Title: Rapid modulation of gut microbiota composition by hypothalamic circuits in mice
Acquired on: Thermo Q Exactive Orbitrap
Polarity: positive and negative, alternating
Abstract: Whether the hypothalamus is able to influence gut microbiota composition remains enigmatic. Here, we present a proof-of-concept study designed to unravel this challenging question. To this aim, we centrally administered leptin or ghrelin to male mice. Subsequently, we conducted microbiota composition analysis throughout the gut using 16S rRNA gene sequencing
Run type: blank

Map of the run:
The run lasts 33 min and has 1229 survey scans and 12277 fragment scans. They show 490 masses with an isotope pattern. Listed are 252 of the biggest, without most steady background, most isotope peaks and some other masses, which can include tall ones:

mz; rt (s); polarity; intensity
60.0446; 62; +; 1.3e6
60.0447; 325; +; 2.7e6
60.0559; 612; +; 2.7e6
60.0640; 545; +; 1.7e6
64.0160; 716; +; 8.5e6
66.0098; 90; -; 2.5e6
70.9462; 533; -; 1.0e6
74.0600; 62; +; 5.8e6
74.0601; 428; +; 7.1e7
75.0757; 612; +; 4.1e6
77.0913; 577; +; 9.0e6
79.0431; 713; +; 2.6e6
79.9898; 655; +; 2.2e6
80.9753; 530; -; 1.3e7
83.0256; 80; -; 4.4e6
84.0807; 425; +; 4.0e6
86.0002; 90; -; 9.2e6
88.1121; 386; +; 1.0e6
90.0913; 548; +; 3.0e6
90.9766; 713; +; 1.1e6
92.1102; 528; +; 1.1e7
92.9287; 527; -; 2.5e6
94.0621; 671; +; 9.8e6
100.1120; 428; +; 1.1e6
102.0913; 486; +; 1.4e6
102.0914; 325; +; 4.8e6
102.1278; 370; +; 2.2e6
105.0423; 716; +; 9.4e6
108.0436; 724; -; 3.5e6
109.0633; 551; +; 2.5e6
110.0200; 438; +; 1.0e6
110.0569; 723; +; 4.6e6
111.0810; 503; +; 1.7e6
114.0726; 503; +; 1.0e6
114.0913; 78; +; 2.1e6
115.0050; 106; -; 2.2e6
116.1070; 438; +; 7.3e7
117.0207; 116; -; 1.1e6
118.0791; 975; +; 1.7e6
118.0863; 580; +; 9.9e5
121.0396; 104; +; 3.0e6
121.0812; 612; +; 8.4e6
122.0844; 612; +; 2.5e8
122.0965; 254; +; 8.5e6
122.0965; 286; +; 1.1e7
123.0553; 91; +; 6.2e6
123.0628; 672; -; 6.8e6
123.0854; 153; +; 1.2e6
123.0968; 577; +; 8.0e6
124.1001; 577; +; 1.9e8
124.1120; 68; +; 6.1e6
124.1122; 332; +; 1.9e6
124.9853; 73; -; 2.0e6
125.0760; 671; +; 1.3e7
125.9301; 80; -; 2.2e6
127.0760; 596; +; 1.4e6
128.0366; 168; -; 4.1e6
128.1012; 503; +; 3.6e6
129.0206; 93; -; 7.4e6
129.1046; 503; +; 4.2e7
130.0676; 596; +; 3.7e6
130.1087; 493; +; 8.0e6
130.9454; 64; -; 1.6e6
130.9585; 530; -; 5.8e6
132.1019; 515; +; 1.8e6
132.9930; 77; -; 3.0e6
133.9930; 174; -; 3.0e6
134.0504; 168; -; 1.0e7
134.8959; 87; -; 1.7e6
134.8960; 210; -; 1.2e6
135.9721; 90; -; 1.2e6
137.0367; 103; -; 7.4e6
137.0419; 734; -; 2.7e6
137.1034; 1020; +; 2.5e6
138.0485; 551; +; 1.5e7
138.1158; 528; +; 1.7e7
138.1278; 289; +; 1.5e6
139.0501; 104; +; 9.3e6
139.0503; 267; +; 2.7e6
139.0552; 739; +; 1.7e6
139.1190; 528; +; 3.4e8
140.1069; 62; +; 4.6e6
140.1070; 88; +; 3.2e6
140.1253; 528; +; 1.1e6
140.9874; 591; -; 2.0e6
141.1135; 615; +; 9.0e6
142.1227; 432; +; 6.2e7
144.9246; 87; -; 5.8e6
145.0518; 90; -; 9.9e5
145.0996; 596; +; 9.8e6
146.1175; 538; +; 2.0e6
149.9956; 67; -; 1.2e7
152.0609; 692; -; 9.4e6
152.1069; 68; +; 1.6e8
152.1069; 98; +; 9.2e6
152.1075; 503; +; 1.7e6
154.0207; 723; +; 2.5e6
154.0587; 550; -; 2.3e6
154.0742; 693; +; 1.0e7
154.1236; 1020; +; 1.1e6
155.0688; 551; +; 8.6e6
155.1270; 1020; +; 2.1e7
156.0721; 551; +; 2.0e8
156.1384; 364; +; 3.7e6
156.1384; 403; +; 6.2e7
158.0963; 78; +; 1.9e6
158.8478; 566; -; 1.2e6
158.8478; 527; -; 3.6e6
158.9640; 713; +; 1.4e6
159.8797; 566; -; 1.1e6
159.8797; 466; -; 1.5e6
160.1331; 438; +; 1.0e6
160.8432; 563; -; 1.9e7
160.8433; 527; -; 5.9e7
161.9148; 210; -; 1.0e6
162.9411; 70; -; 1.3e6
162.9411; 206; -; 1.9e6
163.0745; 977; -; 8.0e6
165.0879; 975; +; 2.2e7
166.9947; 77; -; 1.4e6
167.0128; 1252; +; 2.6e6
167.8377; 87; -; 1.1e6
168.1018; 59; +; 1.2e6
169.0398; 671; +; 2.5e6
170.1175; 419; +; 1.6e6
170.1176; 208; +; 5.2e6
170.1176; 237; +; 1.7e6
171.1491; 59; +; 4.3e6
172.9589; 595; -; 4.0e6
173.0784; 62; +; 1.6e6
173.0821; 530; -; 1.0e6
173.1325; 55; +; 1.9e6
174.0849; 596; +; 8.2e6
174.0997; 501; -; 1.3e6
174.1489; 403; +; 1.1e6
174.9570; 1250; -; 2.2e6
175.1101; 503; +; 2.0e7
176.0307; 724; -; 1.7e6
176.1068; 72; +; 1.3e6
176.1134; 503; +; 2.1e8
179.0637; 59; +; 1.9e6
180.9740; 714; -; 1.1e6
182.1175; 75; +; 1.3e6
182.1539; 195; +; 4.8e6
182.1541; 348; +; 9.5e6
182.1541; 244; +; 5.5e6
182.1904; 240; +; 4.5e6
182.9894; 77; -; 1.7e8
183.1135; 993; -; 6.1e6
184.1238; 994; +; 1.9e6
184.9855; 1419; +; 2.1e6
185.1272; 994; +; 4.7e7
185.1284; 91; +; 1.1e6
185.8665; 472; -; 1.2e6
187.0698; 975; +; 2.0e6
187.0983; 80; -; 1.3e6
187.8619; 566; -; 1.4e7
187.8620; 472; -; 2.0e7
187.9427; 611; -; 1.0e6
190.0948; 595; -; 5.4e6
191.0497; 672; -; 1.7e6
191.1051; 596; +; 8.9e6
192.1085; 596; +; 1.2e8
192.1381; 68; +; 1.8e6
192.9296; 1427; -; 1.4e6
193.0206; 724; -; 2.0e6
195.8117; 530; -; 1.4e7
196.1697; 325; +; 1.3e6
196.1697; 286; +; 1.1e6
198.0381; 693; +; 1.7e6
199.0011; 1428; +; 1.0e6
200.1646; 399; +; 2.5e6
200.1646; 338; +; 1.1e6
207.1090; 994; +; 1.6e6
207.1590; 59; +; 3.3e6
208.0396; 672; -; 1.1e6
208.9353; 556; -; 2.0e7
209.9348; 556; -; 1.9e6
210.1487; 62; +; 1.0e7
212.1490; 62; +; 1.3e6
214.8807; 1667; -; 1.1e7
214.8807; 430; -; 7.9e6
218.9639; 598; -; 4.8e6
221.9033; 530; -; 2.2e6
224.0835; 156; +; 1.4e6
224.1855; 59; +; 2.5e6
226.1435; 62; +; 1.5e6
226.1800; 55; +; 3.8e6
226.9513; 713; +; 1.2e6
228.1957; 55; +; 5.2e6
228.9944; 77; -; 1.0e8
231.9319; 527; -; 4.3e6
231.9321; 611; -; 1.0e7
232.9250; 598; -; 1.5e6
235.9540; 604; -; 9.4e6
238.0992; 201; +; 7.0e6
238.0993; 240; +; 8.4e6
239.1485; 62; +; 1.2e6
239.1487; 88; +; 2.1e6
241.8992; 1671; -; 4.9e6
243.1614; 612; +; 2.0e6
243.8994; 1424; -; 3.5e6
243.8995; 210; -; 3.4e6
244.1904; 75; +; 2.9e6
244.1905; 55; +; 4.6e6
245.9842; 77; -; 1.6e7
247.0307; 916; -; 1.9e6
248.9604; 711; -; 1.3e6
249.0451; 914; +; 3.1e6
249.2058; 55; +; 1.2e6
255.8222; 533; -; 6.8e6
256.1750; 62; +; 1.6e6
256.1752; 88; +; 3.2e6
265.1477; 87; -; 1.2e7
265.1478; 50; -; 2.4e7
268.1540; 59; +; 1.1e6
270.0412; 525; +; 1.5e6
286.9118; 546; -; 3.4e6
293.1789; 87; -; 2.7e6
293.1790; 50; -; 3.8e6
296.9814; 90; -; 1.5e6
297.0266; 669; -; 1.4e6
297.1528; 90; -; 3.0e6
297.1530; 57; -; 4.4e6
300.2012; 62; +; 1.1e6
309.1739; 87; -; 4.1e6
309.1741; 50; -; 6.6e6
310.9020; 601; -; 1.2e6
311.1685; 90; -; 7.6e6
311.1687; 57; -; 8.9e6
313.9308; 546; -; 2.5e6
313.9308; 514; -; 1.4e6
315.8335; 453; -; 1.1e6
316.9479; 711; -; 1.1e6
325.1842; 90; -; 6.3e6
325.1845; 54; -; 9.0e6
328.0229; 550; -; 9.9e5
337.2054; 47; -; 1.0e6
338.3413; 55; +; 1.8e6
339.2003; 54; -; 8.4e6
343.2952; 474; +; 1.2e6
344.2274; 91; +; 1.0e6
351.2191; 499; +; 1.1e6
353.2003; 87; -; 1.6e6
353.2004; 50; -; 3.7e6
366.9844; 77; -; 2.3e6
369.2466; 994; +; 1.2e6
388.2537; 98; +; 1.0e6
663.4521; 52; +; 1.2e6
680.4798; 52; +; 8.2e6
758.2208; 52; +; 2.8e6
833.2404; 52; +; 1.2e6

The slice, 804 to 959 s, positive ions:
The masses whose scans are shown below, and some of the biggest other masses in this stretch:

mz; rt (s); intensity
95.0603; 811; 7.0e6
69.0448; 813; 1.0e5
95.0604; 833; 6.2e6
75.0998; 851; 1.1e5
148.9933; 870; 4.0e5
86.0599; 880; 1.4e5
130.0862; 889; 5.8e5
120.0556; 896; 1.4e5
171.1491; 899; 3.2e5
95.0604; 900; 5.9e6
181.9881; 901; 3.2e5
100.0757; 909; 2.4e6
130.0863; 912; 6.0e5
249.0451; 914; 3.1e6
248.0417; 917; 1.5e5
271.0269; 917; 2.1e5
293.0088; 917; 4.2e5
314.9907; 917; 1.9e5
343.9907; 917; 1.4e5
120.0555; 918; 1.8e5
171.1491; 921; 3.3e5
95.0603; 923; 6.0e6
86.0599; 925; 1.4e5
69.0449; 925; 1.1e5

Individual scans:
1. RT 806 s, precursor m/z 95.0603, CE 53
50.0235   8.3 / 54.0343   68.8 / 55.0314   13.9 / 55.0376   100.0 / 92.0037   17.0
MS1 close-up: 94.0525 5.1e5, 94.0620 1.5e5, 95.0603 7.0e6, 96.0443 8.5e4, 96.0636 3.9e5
Composition C5H7N2+; not identified further. Some main peaks are unassigned, so the spectrum may be mixed.

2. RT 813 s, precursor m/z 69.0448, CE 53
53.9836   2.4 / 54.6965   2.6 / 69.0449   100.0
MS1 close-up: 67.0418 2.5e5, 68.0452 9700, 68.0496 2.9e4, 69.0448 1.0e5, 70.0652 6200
Composition C3H5N2+; not identified further. Possibly formed in the source.

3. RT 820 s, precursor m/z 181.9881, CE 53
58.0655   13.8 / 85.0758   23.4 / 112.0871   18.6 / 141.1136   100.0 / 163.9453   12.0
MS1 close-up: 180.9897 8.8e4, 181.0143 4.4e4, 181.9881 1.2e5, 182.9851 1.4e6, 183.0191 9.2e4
Unassigned.

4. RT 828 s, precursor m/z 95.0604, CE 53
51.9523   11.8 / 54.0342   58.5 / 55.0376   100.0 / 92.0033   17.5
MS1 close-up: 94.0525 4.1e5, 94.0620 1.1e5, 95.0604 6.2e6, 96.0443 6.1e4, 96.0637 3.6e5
Composition C5H7N2+; not identified further. Some main peaks are unassigned, so the spectrum may be mixed.

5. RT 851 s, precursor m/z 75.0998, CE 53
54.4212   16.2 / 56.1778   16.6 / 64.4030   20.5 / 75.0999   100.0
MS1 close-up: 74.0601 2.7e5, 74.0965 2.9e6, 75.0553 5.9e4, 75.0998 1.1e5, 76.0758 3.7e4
Best ion formula, uncertain: C4H12N+. The selected precursor is its M+1 isotope peak.

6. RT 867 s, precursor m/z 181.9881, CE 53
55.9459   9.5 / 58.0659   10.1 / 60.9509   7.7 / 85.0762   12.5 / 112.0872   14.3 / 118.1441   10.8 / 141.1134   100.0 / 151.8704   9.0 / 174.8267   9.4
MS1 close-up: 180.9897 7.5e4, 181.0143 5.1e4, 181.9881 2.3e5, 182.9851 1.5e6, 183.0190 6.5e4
Unassigned.

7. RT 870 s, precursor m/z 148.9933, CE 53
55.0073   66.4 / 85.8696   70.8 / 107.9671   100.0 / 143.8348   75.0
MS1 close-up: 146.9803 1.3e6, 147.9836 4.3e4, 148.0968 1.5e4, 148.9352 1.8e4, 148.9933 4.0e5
Likely inorganic or metal-containing ion.

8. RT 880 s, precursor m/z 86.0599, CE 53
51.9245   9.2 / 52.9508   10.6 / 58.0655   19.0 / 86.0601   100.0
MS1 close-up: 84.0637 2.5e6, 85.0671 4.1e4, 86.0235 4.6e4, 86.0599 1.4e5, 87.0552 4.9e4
Best ion formula, uncertain: C4H8NO+.

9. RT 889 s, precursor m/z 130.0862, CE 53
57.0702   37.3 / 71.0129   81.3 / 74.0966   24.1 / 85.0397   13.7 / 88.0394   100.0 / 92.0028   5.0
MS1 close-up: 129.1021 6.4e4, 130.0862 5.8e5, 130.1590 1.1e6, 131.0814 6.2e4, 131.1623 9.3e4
Likely formula C6H11NO2 ([M+H]+, ion C6H12NO2+).
Possible structures for C6H11NO2 [M+H]+ (probability):
- CC(C)NC(=O)C=CO (in silico), p=0.09
- 3-propoxyprop-2-enamide, CCCOC=CC(N)=O, p=0.03
- 3-hydroxy-N-propylprop-2-enamide, CCCNC(=O)C=CO, p=0.03
- not listed, p=0.85
Fragment ions:
- 57.0702 C4H9+
- 71.0129 C3H3O2+
- 74.0966 C4H12N+
- 88.0394 C3H6NO2+

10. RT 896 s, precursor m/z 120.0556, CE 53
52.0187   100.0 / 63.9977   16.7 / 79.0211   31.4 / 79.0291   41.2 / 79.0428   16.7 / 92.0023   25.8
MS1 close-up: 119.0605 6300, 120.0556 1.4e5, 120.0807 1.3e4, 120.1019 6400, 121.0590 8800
Composition C6H6N3+; not identified further.
Fragment ions:
- 52.0187 C3H2N+
- 79.0291 C4H3N2+
- 79.0428 C5H5N+•

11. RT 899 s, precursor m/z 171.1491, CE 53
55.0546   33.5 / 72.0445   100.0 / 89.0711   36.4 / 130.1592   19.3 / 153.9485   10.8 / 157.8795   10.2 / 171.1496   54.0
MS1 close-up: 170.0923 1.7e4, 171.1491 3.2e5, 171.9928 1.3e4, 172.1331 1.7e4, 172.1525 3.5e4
Likely formula C9H18N2O ([M+H]+, ion C9H19N2O+).
Possible structures for C9H18N2O [M+H]+ (probability):
- 3-Cyclohexyl-1,1-dimethylurea, CN(C)C(=O)NC1CCCCC1, p=0.26
- not listed, p=0.74
Fragment ions:
- 55.0546 C4H7+
- 72.0445 C3H6NO+
- 89.0711 C3H9N2O+
- 171.1496 C9H19N2O+ precursor

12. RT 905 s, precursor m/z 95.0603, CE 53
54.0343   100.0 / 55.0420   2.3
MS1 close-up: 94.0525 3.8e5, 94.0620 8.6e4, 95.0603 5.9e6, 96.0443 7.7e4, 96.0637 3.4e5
Composition C5H7N2+; not identified further.
Fragment ions:
- 54.0343 C3H4N+

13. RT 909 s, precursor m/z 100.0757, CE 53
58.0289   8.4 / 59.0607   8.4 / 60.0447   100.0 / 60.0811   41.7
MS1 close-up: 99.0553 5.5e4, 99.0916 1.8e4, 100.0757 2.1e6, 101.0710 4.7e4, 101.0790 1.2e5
Composition C5H10NO+; not identified further.
Fragment ions:
- 58.0289 C2H4NO+
- 60.0447 C2H6NO+

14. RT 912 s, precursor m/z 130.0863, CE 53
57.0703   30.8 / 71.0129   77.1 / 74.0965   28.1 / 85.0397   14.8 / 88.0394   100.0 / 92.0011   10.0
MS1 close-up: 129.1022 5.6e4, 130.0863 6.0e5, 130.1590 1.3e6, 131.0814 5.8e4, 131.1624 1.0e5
Likely formula C6H11NO2 ([M+H]+, ion C6H12NO2+).
Possible structures for C6H11NO2 [M+H]+ (probability):
- CC(C)NC(=O)C=CO (in silico), p=0.09
- 3-propoxyprop-2-enamide, CCCOC=CC(N)=O, p=0.03
- 3-hydroxy-N-propylprop-2-enamide, CCCNC(=O)C=CO, p=0.03
- not listed, p=0.85
Fragment ions:
- 57.0703 C4H9+
- 71.0129 C3H3O2+
- 74.0965 C4H12N+
- 88.0394 C3H6NO2+

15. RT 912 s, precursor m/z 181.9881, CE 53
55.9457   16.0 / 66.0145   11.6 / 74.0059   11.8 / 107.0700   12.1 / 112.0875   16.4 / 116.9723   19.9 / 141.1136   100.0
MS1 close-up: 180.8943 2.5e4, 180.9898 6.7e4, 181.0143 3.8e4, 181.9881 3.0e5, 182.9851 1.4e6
Unknown.

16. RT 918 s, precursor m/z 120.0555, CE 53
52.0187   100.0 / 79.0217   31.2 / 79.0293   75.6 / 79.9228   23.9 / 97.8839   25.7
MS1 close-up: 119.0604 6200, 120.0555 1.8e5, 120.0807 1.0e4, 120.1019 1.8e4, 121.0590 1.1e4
Composition C6H6N3+; not identified further.
Fragment ions:
- 52.0187 C3H2N+
- 79.0293 C4H3N2+

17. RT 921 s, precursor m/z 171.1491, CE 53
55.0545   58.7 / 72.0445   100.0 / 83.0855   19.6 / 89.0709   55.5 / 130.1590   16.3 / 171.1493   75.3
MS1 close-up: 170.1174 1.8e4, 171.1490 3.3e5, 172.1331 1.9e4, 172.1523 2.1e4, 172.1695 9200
Likely formula C9H18N2O ([M+H]+, ion C9H19N2O+).
Possible structures for C9H18N2O [M+H]+ (probability):
- 3-Cyclohexyl-1,1-dimethylurea, CN(C)C(=O)NC1CCCCC1, p=0.26
- not listed, p=0.74
Fragment ions:
- 55.0545 C4H7+
- 72.0445 C3H6NO+
- 83.0855 C6H11+
- 89.0709 C3H9N2O+
- 171.1493 C9H19N2O+ precursor

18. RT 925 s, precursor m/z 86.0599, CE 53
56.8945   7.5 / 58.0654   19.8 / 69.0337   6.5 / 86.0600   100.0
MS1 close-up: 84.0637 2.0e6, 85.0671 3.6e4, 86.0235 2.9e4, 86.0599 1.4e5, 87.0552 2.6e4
Composition C4H8NO+; not identified further.
Possible structures for C4H7NO [M+H]+ (probability):
- 3-ethylaziridin-2-one, CCC1NC1=O, p=0.26
- Methacrylamide, C=C(C)C(N)=O, p=0.11
- 3,3-dimethylaziridin-2-one, CC1(C)NC1=O, p=0.08
- 3-aminobut-3-en-2-one, C=C(N)C(C)=O, p=0.06
- not listed, p=0.49
Fragment ions:
- 58.0654 C3H8N+
- 69.0337 C4H5O+
- 86.0600 C4H8NO+ precursor

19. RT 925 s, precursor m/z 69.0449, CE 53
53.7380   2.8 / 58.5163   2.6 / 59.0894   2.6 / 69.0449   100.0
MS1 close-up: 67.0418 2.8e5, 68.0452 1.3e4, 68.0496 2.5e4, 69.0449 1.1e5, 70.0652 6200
Composition C3H5N2+; not identified further. Possibly formed in the source.

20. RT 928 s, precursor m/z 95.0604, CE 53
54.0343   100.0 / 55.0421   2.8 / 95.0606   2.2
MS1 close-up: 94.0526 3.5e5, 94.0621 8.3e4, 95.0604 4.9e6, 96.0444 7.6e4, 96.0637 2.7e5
Composition C5H7N2+; not identified further.
Fragment ions:
- 54.0343 C3H4N+
- 95.0606 C5H7N2+ precursor

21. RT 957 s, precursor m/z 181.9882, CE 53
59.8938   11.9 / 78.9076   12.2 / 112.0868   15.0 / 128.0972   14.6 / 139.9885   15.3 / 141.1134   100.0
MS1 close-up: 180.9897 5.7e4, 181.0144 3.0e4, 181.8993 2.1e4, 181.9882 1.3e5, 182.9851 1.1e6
Unknown.

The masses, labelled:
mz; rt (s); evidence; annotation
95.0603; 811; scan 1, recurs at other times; probably C5H7N2+ (the spectrum may be mixed) (perhaps background, or a peak's tail)
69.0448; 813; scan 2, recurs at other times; probably C3H5N2+ (perhaps background, or a peak's tail)
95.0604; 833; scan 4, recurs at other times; probably C5H7N2+ (the spectrum may be mixed) (perhaps background, or a peak's tail)
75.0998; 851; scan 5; perhaps an isotope peak of C4H12N+
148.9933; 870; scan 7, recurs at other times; probably an inorganic or metal-containing ion (perhaps background, or a peak's tail)
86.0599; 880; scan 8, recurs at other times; tentatively C4H8NO+ (perhaps background, or a peak's tail)
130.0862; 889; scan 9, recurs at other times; probably C6H11NO2 [M+H]+ (perhaps background, or a peak's tail)
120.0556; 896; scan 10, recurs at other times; C6H6N3+ (perhaps background, or a peak's tail)
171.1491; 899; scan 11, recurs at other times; probably C9H18N2O [M+H]+ (perhaps background, or a peak's tail)
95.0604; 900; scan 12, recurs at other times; C5H7N2+ (perhaps background, or a peak's tail)
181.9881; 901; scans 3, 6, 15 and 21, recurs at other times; unknown (perhaps background, or a peak's tail)
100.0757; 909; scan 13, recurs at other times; C5H10NO+ (perhaps background, or a peak's tail)
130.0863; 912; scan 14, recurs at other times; probably C6H11NO2 [M+H]+ (perhaps background, or a peak's tail)
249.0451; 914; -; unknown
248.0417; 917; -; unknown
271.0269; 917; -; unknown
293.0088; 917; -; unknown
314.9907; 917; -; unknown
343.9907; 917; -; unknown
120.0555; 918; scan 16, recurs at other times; C6H6N3+ (perhaps background, or a peak's tail)
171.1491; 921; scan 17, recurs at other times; probably C9H18N2O [M+H]+ (perhaps background, or a peak's tail)
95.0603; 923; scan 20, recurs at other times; C5H7N2+ (perhaps background, or a peak's tail)
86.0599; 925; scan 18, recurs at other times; C4H8NO+ (perhaps background, or a peak's tail)
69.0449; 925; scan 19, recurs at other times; probably C3H5N2+ (perhaps background, or a peak's tail)